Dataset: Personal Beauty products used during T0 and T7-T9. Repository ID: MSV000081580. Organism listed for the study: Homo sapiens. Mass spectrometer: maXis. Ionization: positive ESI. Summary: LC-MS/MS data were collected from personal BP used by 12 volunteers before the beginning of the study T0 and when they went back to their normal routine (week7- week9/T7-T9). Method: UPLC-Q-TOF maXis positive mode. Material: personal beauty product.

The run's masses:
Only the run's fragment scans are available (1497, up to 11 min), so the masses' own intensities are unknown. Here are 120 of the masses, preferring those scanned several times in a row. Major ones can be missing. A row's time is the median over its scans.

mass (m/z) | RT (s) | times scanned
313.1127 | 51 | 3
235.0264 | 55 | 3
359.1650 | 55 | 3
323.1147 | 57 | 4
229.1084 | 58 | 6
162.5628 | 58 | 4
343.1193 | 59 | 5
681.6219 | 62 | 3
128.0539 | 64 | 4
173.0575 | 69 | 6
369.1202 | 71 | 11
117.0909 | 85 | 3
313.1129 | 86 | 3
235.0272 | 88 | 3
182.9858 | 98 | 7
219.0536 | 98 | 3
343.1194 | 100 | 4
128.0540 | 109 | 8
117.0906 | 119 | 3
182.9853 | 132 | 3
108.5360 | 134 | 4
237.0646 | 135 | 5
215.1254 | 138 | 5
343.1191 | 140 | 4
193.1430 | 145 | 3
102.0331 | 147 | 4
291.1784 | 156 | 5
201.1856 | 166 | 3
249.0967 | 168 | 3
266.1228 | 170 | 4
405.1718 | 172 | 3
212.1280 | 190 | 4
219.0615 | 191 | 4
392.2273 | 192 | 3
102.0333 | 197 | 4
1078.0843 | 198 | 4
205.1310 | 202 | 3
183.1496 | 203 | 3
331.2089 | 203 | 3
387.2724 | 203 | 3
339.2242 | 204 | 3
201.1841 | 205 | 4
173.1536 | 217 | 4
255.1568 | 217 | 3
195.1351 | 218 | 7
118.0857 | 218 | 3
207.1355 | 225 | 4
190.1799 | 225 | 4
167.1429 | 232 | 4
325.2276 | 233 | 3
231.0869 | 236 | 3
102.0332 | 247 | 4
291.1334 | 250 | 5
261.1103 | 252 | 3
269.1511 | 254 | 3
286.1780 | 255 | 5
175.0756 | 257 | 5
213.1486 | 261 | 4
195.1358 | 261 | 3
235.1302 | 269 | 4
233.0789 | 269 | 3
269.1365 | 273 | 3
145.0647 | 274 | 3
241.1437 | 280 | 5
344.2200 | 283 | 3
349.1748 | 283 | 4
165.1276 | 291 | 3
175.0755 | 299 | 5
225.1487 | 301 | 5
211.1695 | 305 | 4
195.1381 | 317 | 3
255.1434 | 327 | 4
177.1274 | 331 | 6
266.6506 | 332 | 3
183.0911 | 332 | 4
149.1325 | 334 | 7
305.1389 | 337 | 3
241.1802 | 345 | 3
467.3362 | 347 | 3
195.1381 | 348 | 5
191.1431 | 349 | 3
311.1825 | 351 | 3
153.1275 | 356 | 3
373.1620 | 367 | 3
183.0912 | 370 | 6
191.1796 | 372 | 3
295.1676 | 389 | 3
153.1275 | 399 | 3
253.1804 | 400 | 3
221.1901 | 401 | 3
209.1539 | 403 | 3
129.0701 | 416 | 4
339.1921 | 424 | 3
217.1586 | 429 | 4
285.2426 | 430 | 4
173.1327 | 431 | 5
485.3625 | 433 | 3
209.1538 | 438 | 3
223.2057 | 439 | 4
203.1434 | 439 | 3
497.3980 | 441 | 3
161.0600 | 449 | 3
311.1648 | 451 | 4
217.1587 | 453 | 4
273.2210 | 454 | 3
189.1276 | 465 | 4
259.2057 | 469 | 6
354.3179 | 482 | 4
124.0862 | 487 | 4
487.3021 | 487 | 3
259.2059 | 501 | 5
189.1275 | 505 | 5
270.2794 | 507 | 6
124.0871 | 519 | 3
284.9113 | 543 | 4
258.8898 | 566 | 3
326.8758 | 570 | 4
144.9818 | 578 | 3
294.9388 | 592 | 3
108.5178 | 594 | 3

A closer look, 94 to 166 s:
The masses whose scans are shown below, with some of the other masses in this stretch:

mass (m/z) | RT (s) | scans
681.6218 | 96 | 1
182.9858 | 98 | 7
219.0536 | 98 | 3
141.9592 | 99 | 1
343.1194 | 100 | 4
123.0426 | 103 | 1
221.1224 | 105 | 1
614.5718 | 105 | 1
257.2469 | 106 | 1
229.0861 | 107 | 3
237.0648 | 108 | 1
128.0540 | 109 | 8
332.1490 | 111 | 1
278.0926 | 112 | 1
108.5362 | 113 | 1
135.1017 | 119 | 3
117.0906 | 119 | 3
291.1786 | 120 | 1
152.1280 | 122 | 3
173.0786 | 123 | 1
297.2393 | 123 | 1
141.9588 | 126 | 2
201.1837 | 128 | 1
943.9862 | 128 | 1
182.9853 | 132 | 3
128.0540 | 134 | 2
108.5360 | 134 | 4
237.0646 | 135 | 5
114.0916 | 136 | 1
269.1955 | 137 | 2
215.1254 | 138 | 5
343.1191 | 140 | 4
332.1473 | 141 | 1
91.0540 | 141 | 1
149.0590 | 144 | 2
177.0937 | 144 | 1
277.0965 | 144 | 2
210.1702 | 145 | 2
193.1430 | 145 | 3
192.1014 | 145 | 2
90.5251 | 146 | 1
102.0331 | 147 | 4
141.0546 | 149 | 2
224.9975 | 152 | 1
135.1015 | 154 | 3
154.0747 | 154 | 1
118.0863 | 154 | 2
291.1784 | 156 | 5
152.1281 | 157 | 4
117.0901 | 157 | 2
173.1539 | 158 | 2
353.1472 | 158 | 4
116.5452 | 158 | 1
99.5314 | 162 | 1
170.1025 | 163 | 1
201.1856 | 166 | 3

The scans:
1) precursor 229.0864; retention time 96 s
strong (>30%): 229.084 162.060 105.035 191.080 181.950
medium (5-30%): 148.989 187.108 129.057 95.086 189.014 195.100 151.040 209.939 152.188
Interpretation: Tentative composition C14H13O3+. A better scan would help confirm this. Much of the strong signal is not assigned to this ion.

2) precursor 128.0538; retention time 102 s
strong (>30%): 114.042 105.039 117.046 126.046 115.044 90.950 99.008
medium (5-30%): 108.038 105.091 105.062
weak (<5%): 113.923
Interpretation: Unassigned.

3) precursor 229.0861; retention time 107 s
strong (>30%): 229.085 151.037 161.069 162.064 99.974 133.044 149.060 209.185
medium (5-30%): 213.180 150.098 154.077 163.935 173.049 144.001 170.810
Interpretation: Tentative composition C14H13O3+. A better scan would help confirm this. Much of the strong signal is not assigned to this ion.

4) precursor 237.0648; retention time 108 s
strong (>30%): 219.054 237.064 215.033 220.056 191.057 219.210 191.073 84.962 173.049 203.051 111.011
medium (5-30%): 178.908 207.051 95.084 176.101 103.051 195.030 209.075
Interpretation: Neutral losses: H2O to 219.054, CH2O2 + H2O to 173.049.

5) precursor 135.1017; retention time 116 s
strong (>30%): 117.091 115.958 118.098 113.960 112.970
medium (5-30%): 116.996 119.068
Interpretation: Neutral losses: H2O to 117.091. By mass alone: 118.098 C4H12N3O+.

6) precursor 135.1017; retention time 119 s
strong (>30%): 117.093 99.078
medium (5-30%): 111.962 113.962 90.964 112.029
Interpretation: Composition C6H15O3+; not identified further. A better scan would help confirm this.

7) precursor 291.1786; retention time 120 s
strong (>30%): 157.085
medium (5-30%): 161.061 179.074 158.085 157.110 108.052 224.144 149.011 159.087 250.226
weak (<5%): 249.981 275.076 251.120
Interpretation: Composition C12H28NaO6+; not identified further. This ion alone may not settle the call.

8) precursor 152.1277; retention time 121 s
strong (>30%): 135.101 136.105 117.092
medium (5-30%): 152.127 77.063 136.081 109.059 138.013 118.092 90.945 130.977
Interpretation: C6H18NO3+; most likely C6H14O3 as [M+NH4]+. No structure assigned. A better scan would help confirm this.
Peak formulas, by exact mass:
117.092 C6H13O2+ loss of H2O + NH3
135.101 C6H15O3+ loss of NH3
152.127 precursor
Ranked candidates for C6H14O3 [M+NH4]+:
1,1'-oxydi-2-propanol, CC(O)COCC(C)O (0.12)
poly(propylene glycol) macromolecule, CC(O)COC(C)CO (0.09)
3-(3-hydroxypropoxy)propan-1-ol, OCCCOCCCO (0.05)
not listed (0.74)

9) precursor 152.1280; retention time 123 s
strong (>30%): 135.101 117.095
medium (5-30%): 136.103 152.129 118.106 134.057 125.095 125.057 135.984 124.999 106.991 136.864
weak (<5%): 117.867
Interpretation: Tentative composition C6H18NO3+. A better scan would help confirm this.
Peak formulas, by exact mass:
135.101 C6H15O3+ loss of NH3
152.129 precursor

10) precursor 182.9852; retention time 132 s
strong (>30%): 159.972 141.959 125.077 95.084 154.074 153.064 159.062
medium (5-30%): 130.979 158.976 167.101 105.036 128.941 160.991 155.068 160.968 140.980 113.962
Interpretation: Reads as inorganic or metal-containing ion. A better scan would help confirm this.

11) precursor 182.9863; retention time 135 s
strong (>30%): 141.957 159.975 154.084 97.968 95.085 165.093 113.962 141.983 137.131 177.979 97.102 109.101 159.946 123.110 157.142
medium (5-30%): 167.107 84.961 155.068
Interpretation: Reads as inorganic or metal-containing ion. A better scan would help confirm this.

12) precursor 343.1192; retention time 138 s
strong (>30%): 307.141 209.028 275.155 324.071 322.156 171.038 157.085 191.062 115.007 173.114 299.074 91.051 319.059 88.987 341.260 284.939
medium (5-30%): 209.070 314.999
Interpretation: Neutral losses: HCl to 307.141. By mass alone: 171.038 C6H7N2O4+.

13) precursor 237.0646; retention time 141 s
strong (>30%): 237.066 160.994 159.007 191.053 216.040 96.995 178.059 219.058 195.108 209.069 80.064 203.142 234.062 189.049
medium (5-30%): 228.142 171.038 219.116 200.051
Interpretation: Neutral losses: CO to 209.069.

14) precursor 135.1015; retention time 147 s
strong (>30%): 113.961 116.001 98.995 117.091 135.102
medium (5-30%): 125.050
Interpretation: Tentative composition C6H15O3+. A better scan would help confirm this. Much of the strong signal is not assigned to this ion.

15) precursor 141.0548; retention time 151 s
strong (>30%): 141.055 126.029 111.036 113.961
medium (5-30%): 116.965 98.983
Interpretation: Tentative composition C7H9O3+. The call may need more than this one scan. Much of the strong signal is not assigned to this ion.

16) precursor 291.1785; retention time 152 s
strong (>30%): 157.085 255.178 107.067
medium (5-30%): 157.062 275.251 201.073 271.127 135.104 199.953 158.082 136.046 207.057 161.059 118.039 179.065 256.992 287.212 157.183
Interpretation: Composition C12H28NaO6+; not identified further. This ion alone may not settle the call. Much of the strong signal is not assigned to this ion.

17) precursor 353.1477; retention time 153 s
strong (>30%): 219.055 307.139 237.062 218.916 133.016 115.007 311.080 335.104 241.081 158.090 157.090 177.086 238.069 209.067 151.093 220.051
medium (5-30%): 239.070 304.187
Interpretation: Tentative composition C20H21N2O4+. A better scan would help confirm this. Much of the strong signal is not assigned to this ion.

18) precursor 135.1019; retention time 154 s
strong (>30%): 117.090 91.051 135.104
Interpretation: C6H15O3+; most likely C6H14O3 as [M+H]+. No structure assigned. A better scan would help confirm this.
Peak formulas, by exact mass:
117.090 C6H13O2+ loss of H2O
Ranked candidates for C6H14O3 [M+H]+:
3-(3-hydroxypropoxy)propan-1-ol, OCCCOCCCO (0.07)
poly(propylene glycol) macromolecule, CC(O)COC(C)CO (0.04)
2-(1-hydroxypropan-2-yloxy)propan-1-ol, CC(CO)OC(C)CO (0.04)
not listed (0.85)

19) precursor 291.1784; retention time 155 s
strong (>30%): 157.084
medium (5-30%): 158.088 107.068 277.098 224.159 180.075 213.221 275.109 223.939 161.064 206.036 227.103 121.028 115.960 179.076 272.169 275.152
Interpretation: Composition C12H28NaO6+; not identified further. This ion alone may not settle the call.

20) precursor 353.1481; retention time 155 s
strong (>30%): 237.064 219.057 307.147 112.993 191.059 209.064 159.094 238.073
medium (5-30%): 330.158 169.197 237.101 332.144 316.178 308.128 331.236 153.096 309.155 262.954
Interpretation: Tentative composition C20H21N2O4+. A better scan would help confirm this.

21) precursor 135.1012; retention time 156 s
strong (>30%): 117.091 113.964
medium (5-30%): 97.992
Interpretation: C6H15O3+; most likely C6H14O3 as [M+H]+. No structure assigned.
Peak formulas, by exact mass:
117.091 C6H13O2+ loss of H2O

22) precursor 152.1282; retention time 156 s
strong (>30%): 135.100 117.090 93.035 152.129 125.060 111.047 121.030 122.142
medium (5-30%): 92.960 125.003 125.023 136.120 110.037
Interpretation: Tentative composition C6H18NO3+. Much of the strong signal is not assigned to this ion.

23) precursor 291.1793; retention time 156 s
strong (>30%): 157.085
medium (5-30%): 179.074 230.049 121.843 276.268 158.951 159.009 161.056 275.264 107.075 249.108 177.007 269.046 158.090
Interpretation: Tentative composition C12H28NaO6+. This ion alone may not settle the call. Much of the strong signal is not assigned to this ion.

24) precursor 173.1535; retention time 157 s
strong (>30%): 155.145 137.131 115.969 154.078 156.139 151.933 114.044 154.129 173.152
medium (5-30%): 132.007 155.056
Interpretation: Tentative composition C10H21O2+.

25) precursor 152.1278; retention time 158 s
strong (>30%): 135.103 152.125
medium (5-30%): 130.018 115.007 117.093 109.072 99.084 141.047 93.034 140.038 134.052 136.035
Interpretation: Composition C6H18NO3+; not identified further. A better scan would help confirm this.

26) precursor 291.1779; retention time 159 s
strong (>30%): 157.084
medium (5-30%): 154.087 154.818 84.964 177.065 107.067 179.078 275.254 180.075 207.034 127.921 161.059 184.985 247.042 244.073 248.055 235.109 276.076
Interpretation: Tentative composition C12H28NaO6+. This ion alone may not settle the call. Much of the strong signal is not assigned to this ion.

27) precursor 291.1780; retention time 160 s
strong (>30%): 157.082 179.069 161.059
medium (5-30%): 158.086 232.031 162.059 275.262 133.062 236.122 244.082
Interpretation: Tentative composition C12H28NaO6+. This ion alone may not settle the call. Much of the strong signal is not assigned to this ion.

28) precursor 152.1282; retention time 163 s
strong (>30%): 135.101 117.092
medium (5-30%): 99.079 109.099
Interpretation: C6H18NO3+; most likely C6H14O3 as [M+NH4]+. No structure assigned.
Peak formulas, by exact mass:
99.079 C6H11O+ loss of 2 H2O + NH3
117.092 C6H13O2+ loss of H2O + NH3
135.101 C6H15O3+ loss of NH3
Ranked candidates for C6H14O3 [M+NH4]+:
Trimethylolpropane, CCC(CO)(CO)CO (0.12)
1,1'-oxydi-2-propanol, CC(O)COCC(C)O (0.05)
not listed (0.83)

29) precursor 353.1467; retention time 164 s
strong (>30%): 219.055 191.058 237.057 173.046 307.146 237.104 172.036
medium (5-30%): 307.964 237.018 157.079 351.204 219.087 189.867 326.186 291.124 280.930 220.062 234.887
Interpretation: Tentative composition C20H21N2O4+. A better scan would help confirm this.
Peak formulas, by exact mass:
220.062 C11H10NO4+
237.104 C15H13N2O+
307.146 C19H19N2O2+ loss of CH2O2

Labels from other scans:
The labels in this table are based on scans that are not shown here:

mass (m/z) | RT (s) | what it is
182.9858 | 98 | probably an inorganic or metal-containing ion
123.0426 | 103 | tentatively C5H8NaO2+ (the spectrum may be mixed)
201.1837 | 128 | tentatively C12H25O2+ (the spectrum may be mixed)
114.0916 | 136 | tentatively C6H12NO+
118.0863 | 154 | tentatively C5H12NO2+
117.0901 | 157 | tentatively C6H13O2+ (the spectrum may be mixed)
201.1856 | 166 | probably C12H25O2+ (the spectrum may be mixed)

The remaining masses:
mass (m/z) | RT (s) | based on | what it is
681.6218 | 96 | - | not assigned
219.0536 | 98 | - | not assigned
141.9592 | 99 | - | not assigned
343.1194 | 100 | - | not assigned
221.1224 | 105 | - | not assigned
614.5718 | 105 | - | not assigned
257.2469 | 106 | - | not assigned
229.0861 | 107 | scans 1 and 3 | tentatively C14H13O3+ (the spectrum may be mixed)
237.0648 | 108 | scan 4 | not assigned
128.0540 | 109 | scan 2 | not assigned
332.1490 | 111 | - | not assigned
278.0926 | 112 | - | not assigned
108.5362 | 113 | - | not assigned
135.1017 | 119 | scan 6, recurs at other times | probably C6H15O3+ (perhaps background, or a peak's tail)
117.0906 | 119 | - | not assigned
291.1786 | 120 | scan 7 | probably C12H28NaO6+
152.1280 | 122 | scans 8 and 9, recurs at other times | probably C6H14O3 [M+NH4]+ (perhaps background, or a peak's tail)
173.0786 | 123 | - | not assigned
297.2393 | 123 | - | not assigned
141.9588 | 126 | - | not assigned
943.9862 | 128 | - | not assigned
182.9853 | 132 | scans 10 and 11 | probably an inorganic or metal-containing ion
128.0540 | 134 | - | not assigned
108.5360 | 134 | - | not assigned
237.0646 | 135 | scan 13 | not assigned
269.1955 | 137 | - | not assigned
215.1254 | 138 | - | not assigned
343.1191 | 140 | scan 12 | not assigned
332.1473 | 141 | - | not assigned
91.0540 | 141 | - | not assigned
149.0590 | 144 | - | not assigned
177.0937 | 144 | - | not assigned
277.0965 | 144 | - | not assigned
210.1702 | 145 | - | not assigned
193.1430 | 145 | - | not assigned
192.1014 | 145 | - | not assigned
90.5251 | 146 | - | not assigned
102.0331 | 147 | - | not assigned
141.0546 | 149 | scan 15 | tentatively C7H9O3+ (the spectrum may be mixed)
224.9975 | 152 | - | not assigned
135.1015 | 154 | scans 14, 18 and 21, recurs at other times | probably C6H14O3 [M+H]+ (perhaps background, or a peak's tail)
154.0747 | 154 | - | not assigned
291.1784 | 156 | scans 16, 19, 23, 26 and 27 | probably C12H28NaO6+ (the spectrum may be mixed)
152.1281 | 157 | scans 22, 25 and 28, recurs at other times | probably C6H14O3 [M+NH4]+ (perhaps background, or a peak's tail)
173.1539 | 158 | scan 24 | tentatively C10H21O2+
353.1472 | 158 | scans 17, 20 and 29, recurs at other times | tentatively C20H21N2O4+ (the spectrum may be mixed) (perhaps background, or a peak's tail)
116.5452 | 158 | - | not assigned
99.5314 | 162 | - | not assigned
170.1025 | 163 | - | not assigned